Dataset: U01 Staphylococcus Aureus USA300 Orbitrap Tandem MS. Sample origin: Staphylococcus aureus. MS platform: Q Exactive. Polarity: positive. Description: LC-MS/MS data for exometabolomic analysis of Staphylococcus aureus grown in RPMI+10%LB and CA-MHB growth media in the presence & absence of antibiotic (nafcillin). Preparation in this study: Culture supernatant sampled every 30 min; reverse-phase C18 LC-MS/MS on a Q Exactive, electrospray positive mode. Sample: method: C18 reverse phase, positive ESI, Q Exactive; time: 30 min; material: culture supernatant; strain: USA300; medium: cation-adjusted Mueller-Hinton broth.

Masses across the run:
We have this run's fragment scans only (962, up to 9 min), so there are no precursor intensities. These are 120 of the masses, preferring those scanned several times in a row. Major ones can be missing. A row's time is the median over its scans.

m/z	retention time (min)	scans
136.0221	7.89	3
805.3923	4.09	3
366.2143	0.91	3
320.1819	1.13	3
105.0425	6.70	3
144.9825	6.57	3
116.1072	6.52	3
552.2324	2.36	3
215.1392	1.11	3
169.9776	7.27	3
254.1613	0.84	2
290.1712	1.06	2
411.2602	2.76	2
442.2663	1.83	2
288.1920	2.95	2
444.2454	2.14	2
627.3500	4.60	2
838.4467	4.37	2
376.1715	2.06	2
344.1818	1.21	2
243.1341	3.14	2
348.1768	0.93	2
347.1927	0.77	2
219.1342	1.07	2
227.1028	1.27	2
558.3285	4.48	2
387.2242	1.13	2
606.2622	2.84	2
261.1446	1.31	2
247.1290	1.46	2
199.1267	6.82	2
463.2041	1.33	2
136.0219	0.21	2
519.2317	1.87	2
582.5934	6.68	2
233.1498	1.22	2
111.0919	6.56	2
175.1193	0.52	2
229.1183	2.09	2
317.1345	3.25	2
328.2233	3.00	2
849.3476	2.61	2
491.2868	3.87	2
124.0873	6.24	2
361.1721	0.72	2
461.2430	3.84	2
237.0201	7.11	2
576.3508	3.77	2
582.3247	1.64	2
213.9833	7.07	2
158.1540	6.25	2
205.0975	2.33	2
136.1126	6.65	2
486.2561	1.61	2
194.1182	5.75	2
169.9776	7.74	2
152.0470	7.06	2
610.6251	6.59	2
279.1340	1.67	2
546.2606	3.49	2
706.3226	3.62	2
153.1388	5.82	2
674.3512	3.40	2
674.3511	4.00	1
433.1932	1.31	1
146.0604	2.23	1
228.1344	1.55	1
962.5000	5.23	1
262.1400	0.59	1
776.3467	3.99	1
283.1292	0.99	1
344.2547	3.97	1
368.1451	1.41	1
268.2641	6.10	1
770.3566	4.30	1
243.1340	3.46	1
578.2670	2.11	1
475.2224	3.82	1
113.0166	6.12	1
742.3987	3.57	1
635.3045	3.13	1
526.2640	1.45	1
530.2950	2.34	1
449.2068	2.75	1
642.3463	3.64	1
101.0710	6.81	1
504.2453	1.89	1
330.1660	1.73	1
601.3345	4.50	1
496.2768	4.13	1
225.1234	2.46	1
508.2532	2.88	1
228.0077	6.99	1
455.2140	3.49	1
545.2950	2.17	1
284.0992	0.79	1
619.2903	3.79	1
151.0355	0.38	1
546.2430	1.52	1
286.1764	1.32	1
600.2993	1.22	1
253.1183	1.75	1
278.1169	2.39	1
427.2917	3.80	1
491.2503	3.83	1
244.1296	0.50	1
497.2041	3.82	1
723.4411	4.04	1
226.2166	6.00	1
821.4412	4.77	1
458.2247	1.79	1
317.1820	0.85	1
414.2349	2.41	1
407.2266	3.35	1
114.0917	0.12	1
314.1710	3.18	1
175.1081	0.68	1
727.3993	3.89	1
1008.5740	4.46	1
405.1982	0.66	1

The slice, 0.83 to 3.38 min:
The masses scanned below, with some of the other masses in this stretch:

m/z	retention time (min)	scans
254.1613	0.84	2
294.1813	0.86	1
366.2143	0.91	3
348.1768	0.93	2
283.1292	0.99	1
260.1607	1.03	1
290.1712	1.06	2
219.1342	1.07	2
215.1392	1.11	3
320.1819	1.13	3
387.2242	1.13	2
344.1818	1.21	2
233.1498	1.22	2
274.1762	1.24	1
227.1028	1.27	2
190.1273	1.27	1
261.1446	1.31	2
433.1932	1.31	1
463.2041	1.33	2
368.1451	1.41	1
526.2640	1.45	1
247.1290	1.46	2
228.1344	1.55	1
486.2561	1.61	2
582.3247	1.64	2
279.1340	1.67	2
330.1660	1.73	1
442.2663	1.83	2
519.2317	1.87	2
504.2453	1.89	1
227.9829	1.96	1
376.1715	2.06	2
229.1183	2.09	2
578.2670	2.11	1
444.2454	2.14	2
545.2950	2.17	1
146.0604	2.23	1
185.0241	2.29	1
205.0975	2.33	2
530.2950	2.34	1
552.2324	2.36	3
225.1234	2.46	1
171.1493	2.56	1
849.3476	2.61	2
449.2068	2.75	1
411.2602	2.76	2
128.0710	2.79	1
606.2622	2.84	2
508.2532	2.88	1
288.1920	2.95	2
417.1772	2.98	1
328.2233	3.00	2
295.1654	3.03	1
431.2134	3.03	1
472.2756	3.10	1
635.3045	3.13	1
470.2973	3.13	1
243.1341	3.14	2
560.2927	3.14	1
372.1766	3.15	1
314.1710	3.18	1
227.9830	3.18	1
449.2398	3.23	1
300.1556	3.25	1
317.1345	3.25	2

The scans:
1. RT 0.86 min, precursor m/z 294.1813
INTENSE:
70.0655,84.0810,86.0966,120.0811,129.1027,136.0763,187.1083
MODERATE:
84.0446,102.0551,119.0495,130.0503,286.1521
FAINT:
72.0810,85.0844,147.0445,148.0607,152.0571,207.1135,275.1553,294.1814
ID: Likely formula C15H23N3O3 ([M+H]+, ion C15H24N3O3+). Likely class: Carboxylic acids and derivatives.
Peak formulas, by exact mass:
  70.0655: C4H8N+
  72.0810: C4H10N+
  84.0446: C4H6NO+
  84.0810: C5H10N+
  86.0966: C5H12N+
  102.0551: C4H8NO2+
  119.0495: C8H7O+
  120.0811: C8H10N+
  129.1027: C6H13N2O+
  130.0503: C5H8NO3+
  136.0763: C8H10NO+
  147.0445: C9H7O2+
  187.1083: C8H15N2O3+
  207.1135: C11H15N2O2+ loss of C4H9NO
  294.1814: precursor

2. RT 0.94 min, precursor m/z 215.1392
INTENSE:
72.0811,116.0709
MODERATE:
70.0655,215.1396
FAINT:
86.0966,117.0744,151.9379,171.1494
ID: Valylproline, C10H18N2O3, [M+H]+, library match (level 2). SMILES CC(C)C(N)C(=O)N1CCCC1C(=O)O Isomers are not excluded. Belongs to Organic acids and derivatives / Carboxylic acids and derivatives.
Peak formulas, by exact mass:
  70.0655: C4H8N+ pyrrolinium (proline/pyrrolidine immonium)
  72.0811: C4H10N+ valine immonium
  86.0966: C5H12N+
  116.0709: C5H10NO2+ loss of C5H9NO
  215.1396: precursor

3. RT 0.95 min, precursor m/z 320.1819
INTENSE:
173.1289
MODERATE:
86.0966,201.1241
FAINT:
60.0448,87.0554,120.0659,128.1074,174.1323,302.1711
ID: Likely formula C13H25N3O6 ([M+H]+, ion C13H26N3O6+). Likely class: Polypeptides.
Possible structures for C13H25N3O6 [M+H]+ (probability):
  0.43 Ser-Ile-Thr, CCC(C)C(NC(=O)C(N)CO)C(=O)NC(C(=O)O)C(C)O
  0.07 Ser-Leu-Thr, CC(C)CC(NC(=O)C(N)CO)C(=O)NC(C(=O)O)C(C)O
  0.50 not listed
Peak formulas, by exact mass:
  60.0448: C2H6NO+
  86.0966: C5H12N+
  87.0554: C3H7N2O+
  120.0659: C4H10NO3+
  128.1074: C7H14NO+
  173.1289: C8H17N2O2+
  201.1241: C9H17N2O3+
  302.1711: C13H24N3O5+ loss of H2O

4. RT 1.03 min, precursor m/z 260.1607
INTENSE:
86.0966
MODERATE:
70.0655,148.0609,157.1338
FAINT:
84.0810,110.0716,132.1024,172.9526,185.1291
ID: Likely formula C11H21N3O4 ([M+H]+, ion C11H22N3O4+).
Peak formulas, by exact mass:
  70.0655: C4H8N+
  84.0810: C5H10N+
  86.0966: C5H12N+
  110.0716: C5H8N3+
  132.1024: C6H14NO2+
  148.0609: C5H10NO4+
  157.1338: C8H17N2O+
  185.1291: C9H17N2O2+ loss of C2H5NO2

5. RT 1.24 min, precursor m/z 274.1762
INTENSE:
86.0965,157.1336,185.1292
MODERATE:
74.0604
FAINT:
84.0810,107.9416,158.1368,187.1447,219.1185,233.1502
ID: Likely formula C12H23N3O4 ([M+H]+, ion C12H24N3O4+). Likely class: Polypeptides.
Possible structures for C12H23N3O4 [M+H]+ (probability):
  0.13 Ile-Ala-Ala, CCC(C)C(N)C(=O)NC(C)C(=O)NC(C)C(=O)O
  0.07 Leu-Ala-Ala, CC(C)CC(N)C(=O)NC(C)C(=O)NC(C)C(=O)O
  0.05 Ala-Ile-Ala, CCC(C)C(NC(=O)C(C)N)C(=O)NC(C)C(=O)O
  0.03 Ala-Leu-Ala, CC(C)CC(NC(=O)C(C)N)C(=O)NC(C)C(=O)O
  0.72 not listed
Peak formulas, by exact mass:
  74.0604: C3H8NO+
  84.0810: C5H10N+
  86.0965: C5H12N+
  157.1336: C8H17N2O+
  185.1292: C9H17N2O2+ loss of C3H7NO2
  187.1447: C9H19N2O2+ loss of C3H5NO2
  233.1502: C10H21N2O4+ loss of C2H3N

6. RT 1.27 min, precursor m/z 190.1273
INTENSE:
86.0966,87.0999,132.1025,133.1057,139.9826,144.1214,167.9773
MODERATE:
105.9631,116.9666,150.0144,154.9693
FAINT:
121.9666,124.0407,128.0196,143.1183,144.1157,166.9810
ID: Ion formula probably C8H17N2O3+. The selected precursor is its M+1 isotope peak.

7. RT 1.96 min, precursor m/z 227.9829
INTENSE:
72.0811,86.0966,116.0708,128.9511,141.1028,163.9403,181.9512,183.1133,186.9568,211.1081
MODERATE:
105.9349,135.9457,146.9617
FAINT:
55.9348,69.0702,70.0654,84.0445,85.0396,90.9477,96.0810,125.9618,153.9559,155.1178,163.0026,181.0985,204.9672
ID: Likely inorganic or metal-containing ion.

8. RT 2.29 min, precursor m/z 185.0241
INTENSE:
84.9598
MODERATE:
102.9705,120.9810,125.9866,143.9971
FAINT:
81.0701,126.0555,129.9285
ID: Likely calcium adduct ion: CaC5H9N2O3+.

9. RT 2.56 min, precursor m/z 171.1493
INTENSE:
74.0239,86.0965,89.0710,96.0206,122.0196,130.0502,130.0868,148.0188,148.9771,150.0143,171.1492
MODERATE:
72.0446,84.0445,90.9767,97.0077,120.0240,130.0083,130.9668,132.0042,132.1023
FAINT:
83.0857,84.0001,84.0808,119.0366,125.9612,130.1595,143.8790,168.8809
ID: Ion formula probably C9H19N2O+. This spectrum alone may not be enough to confirm it. Some main peaks are unassigned, so the spectrum may be mixed.

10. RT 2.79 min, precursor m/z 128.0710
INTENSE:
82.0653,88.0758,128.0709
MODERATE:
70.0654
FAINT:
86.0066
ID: Likely formula C6H9NO2 ([M+H]+, ion C6H10NO2+). Likely class: Carboxylic acids and derivatives.
Possible structures for C6H9NO2 [M+H]+ (probability):
  0.10 2,3,4,5-tetrahydropyridine-2-carboxylic acid, O=C(O)C1CCCC=N1
  0.06 4-methyl-2,3-dihydro-1H-pyrrole-2-carboxylic acid, CC1=CNC(C(=O)O)C1
  0.84 not listed
Peak formulas, by exact mass:
  70.0654: C4H8N+ loss of C2H2O2
  82.0653: C5H8N+ loss of CH2O2
  128.0709: precursor

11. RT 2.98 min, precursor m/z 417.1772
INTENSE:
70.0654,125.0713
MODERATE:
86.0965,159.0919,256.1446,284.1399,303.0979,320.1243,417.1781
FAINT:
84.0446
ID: [M+H]+ of C20H24N4O6; probably O=C(O)CC(NC(=O)C(Cc1c[nH]c2ccccc12)NC(=O)C1CCCN1)C(=O)O or a near isomer. Likely class: Peptidomimetics.
Peak formulas, by exact mass:
  70.0654: C4H8N+
  84.0446: C4H6NO+
  86.0965: C5H12N+
  125.0713: C6H9N2O+
  159.0919: C10H11N2+
  256.1446: C15H18N3O+
  284.1399: C16H18N3O2+
  303.0979: C15H15N2O5+
  320.1243: C15H18N3O5+ loss of C5H7NO
  417.1781: precursor

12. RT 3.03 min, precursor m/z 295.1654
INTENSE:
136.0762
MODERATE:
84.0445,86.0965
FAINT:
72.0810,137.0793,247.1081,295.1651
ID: [M+H]+ of C15H22N2O4; probably H-Tyr-Ile-OH, CCC(C)C(NC(=O)C(N)Cc1ccc(O)cc1)C(=O)O or a near isomer. Likely class: Carboxylic acids and derivatives.
Peak formulas, by exact mass:
  72.0810: C4H10N+
  84.0445: C4H6NO+
  86.0965: C5H12N+
  136.0762: C8H10NO+
  247.1081: C13H15N2O3+
  295.1651: precursor

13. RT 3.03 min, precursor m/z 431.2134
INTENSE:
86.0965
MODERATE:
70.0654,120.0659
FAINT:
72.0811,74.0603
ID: Likely formula C18H30N4O8 ([M+H]+, ion C18H31N4O8+). A better scan would help confirm this.
Possible structures for C18H30N4O8 [M+H]+ (probability):
  0.04 CC(C)CC(NC(=O)C(CC(=O)O)NC(=O)C(N)CO)C(=O)N1CCCC1C(=O)O (in silico)
  0.04 CC(C)CC(NC(=O)C(CO)NC(=O)C(N)CC(=O)O)C(=O)N1CCCC1C(=O)O (in silico)
  0.03 CCC(C)C(NC(=O)C(CO)NC(=O)C(N)CC(=O)O)C(=O)N1CCCC1C(=O)O (in silico)
  0.03 CCC(C)C(NC(=O)C(CC(=O)O)NC(=O)C(N)CO)C(=O)N1CCCC1C(=O)O (in silico)
  0.86 not listed
Peak formulas, by exact mass:
  70.0654: C4H8N+
  72.0811: C4H10N+
  74.0603: C3H8NO+
  86.0965: C5H12N+
  120.0659: C4H10NO3+

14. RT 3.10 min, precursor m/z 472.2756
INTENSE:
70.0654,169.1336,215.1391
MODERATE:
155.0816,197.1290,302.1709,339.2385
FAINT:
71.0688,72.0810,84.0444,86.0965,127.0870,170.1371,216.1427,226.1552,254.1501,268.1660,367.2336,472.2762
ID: Likely formula C21H37N5O7 ([M+H]+, ion C21H38N5O7+). A better scan would help confirm this.
Peak formulas, by exact mass:
  70.0654: C4H8N+
  72.0810: C4H10N+
  84.0444: C4H6NO+
  86.0965: C5H12N+
  127.0870: C6H11N2O+
  155.0816: C7H11N2O2+
  169.1336: C9H17N2O+
  197.1290: C10H17N2O2+
  215.1391: C10H19N2O3+
  226.1552: C11H20N3O2+
  254.1501: C12H20N3O3+
  268.1660: C13H22N3O3+
  302.1709: C13H24N3O5+
  339.2385: C16H35O7+
  367.2336: C18H31N4O4+
  472.2762: precursor

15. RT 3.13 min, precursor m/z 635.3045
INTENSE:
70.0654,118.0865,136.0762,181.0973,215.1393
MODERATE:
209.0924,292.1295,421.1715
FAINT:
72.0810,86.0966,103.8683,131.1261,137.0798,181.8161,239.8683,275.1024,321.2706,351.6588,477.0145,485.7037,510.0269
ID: Likely formula C29H42N6O10 ([M+H]+, ion C29H43N6O10+). Likely class: Carboxylic acids and derivatives.
Possible structures for C29H42N6O10 [M+H]+ (probability):
  0.23 CC(C)C(NC(=O)C1CCCN1C(=O)C(CCC(=O)O)NC(=O)C(CCC(N)=O)NC(=O)C(N)Cc1ccc(O)cc1)C(=O)O (in silico)
  0.77 not listed
Peak formulas, by exact mass:
  70.0654: C4H8N+
  72.0810: C4H10N+
  86.0966: C5H12N+
  118.0865: C5H12NO2+
  136.0762: C8H10NO+
  181.0973: C9H13N2O2+
  209.0924: C10H13N2O3+
  215.1393: C10H19N2O3+
  275.1024: C14H15N2O4+
  292.1295: C14H18N3O4+
  421.1715: C19H25N4O7+

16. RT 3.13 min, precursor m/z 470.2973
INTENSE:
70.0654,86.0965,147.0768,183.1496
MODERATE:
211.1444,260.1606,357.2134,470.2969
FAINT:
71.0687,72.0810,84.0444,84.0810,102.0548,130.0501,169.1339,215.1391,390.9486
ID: Likely formula C22H39N5O6 ([M+H]+, ion C22H40N5O6+). Likely class: Polypeptides.
Peak formulas, by exact mass:
  70.0654: C4H8N+
  72.0810: C4H10N+
  84.0444: C4H6NO+
  84.0810: C5H10N+
  86.0965: C5H12N+
  102.0548: C4H8NO2+
  130.0501: C5H8NO3+
  147.0768: C5H11N2O3+
  169.1339: C9H17N2O+
  183.1496: C10H19N2O+
  211.1444: C11H19N2O2+
  215.1391: C10H19N2O3+
  260.1606: C11H22N3O4+
  357.2134: C16H29N4O5+
  470.2969: precursor

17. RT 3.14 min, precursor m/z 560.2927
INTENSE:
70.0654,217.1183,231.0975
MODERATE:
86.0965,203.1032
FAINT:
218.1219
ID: Likely formula C24H41N5O10 ([M+H]+, ion C24H42N5O10+). Likely class: Polypeptides.
Possible structures for C24H41N5O10 [M+H]+ (probability):
  0.20 CCC(C)C(NC(=O)C(CCC(=O)O)NC(=O)C(N)C(C)O)C(=O)N1CCCC1C(=O)NC(C(=O)O)C(C)O (in silico)
  0.80 not listed
Peak formulas, by exact mass:
  70.0654: C4H8N+
  86.0965: C5H12N+
  203.1032: C8H15N2O4+
  217.1183: C9H17N2O4+
  231.0975: C9H15N2O5+

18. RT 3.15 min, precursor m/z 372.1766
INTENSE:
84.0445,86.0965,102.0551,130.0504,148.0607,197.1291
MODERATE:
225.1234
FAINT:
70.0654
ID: Likely formula C16H25N3O7 ([M+H]+, ion C16H26N3O7+). Likely class: Polypeptides.
Possible structures (probability):
  0.15 CC(C)CC(NC(=O)C1CCC(=O)N1)C(=O)NC(CCC(=O)O)C(=O)O as [M+H]+ (in silico)
  0.10 Glu-Leu-Glu, CC(C)CC(NC(=O)C(N)CCC(=O)O)C(=O)NC(CCC(=O)O)C(=O)O as [M+H-H2O]+
  0.75 not listed
Peak formulas, by exact mass:
  70.0654: C4H8N+
  84.0445: C4H6NO+
  86.0965: C5H12N+
  102.0551: C4H8NO2+
  130.0504: C5H8NO3+
  148.0607: C5H10NO4+
  197.1291: C10H17N2O2+
  225.1234: C11H17N2O3+

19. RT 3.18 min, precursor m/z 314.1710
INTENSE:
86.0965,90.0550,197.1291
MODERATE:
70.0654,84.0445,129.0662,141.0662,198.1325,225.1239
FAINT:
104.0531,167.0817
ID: Composition C14H24N3O5+; not identified further.
Peak formulas, by exact mass:
  70.0654: C4H8N+
  84.0445: C4H6NO+
  86.0965: C5H12N+
  90.0550: C3H8NO2+
  129.0662: C5H9N2O2+
  141.0662: C6H9N2O2+
  167.0817: C8H11N2O2+
  197.1291: C10H17N2O2+
  225.1239: C11H17N2O3+ loss of C3H7NO2

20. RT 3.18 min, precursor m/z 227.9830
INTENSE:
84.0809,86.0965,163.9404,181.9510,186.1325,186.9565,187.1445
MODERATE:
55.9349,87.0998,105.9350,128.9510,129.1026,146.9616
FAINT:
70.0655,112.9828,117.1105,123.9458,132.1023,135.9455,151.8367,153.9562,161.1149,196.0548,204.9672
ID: Likely inorganic or metal-containing ion. A better scan would help confirm this.

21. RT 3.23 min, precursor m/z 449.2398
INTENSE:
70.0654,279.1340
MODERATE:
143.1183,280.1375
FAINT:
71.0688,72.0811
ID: Likely formula C22H32N4O6 ([M+H]+, ion C22H33N4O6+). Likely class: Polypeptides.
Possible structures for C22H32N4O6 [M+H]+ (probability):
  0.09 CCC(C)C(NC(=O)CN)C(=O)N1CCCC1C(=O)NC(Cc1ccc(O)cc1)C(=O)O (in silico)
  0.03 CC(C)CC(NC(=O)CN)C(=O)N1CCCC1C(=O)NC(Cc1ccc(O)cc1)C(=O)O (in silico)
  0.88 not listed
Peak formulas, by exact mass:
  70.0654: C4H8N+
  72.0811: C4H10N+
  143.1183: C7H15N2O+
  279.1340: C14H19N2O4+

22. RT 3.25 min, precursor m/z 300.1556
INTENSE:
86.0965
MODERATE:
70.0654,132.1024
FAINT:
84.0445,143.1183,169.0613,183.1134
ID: Likely formula C13H21N3O5 ([M+H]+, ion C13H22N3O5+).
Possible structures for C13H21N3O5 [M+H]+ (probability):
  0.13 CCC(C)C(NC(=O)CNC(=O)C1CCC(=O)N1)C(=O)O (in silico)
  0.87 not listed
Peak formulas, by exact mass:
  70.0654: C4H8N+
  84.0445: C4H6NO+
  86.0965: C5H12N+
  132.1024: C6H14NO2+
  143.1183: C7H15N2O+
  169.0613: C7H9N2O3+
  183.1134: C9H15N2O2+

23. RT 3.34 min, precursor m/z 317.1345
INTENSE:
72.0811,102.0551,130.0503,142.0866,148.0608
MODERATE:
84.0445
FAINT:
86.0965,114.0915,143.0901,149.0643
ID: Likely formula C13H20N2O7 ([M+H]+, ion C13H21N2O7+). Likely class: Carboxylic acids and derivatives.
Possible structures for C13H20N2O7 [M+H]+ (probability):
  0.12 CC(=O)C(=O)NC(C(=O)NC(CCC(=O)O)C(=O)O)C(C)C (in silico)
  0.88 not listed
Peak formulas, by exact mass:
  72.0811: C4H10N+
  84.0445: C4H6NO+
  86.0965: C5H12N+
  102.0551: C4H8NO2+
  114.0915: C6H12NO+
  130.0503: C5H8NO3+
  142.0866: C7H12NO2+
  148.0608: C5H10NO4+

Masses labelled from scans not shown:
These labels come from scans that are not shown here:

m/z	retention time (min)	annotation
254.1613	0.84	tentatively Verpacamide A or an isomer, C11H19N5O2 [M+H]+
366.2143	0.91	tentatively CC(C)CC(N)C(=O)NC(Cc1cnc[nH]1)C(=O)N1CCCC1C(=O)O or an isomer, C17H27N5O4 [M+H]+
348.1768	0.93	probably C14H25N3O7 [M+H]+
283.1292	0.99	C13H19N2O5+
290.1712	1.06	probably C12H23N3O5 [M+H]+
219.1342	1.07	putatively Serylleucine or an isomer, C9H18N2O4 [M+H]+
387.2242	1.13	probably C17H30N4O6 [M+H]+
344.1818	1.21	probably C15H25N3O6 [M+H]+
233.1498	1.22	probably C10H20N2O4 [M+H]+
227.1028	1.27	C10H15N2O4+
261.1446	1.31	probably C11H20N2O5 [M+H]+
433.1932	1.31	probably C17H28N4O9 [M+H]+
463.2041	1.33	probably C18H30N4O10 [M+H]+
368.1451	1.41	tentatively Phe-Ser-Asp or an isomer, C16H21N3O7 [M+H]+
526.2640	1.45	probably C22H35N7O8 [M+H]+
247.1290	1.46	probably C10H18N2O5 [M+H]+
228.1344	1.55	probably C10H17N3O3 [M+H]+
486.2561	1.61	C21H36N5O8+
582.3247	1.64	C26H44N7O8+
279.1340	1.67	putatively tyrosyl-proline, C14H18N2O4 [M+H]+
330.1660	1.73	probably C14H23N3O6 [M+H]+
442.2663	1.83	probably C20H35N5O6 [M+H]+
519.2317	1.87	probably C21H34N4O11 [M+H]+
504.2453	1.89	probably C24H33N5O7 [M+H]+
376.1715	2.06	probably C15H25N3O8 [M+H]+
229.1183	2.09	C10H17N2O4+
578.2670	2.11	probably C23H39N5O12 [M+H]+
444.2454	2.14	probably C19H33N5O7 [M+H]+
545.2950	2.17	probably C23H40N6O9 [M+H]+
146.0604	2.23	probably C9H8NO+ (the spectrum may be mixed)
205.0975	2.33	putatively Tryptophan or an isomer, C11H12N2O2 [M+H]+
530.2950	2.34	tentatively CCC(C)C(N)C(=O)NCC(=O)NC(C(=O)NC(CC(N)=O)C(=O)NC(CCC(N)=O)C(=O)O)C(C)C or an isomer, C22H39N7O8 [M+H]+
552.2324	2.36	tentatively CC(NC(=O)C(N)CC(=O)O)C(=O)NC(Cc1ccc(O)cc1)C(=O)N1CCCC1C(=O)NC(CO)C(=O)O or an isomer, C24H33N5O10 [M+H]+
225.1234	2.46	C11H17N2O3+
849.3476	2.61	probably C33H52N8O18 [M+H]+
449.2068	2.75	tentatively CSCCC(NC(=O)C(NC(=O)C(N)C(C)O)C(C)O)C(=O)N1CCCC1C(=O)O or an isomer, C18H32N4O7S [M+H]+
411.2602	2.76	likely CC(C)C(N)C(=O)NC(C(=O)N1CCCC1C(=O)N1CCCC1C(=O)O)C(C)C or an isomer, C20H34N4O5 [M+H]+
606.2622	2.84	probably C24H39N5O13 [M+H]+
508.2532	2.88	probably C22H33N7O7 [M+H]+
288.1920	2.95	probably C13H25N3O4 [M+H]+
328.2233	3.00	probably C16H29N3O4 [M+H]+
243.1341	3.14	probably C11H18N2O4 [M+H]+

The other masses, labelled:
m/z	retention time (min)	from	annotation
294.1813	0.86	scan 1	probably C15H23N3O3 [M+H]+
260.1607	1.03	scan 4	probably C11H21N3O4 [M+H]+
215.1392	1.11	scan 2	putatively Valylproline, C10H18N2O3 [M+H]+
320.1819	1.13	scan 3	probably C13H25N3O6 [M+H]+
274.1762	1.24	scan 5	probably C12H23N3O4 [M+H]+
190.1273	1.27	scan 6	perhaps an isotope peak of C8H17N2O3+
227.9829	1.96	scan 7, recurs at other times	probably an inorganic or metal-containing ion (perhaps background, or a peak's tail)
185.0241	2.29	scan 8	probably a calcium adduct ion
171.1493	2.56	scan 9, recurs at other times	tentatively C9H19N2O+ (the spectrum may be mixed) (perhaps background, or a peak's tail)
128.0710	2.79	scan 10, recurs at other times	probably C6H9NO2 [M+H]+ (perhaps background, or a peak's tail)
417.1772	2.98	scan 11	likely O=C(O)CC(NC(=O)C(Cc1c[nH]c2ccccc12)NC(=O)C1CCCN1)C(=O)O or an isomer, C20H24N4O6 [M+H]+
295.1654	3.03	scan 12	likely H-Tyr-Ile-OH or an isomer, C15H22N2O4 [M+H]+
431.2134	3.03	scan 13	probably C18H30N4O8 [M+H]+
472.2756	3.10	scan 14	probably C21H37N5O7 [M+H]+
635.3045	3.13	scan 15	probably C29H42N6O10 [M+H]+
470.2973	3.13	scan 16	probably C22H39N5O6 [M+H]+
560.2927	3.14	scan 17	probably C24H41N5O10 [M+H]+
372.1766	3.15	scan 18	probably C16H25N3O7 [M+H]+
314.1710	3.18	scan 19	C14H24N3O5+
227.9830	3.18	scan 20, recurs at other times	probably an inorganic or metal-containing ion (perhaps background, or a peak's tail)
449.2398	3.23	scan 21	probably C22H32N4O6 [M+H]+
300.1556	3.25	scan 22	probably C13H21N3O5 [M+H]+
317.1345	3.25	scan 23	probably C13H20N2O7 [M+H]+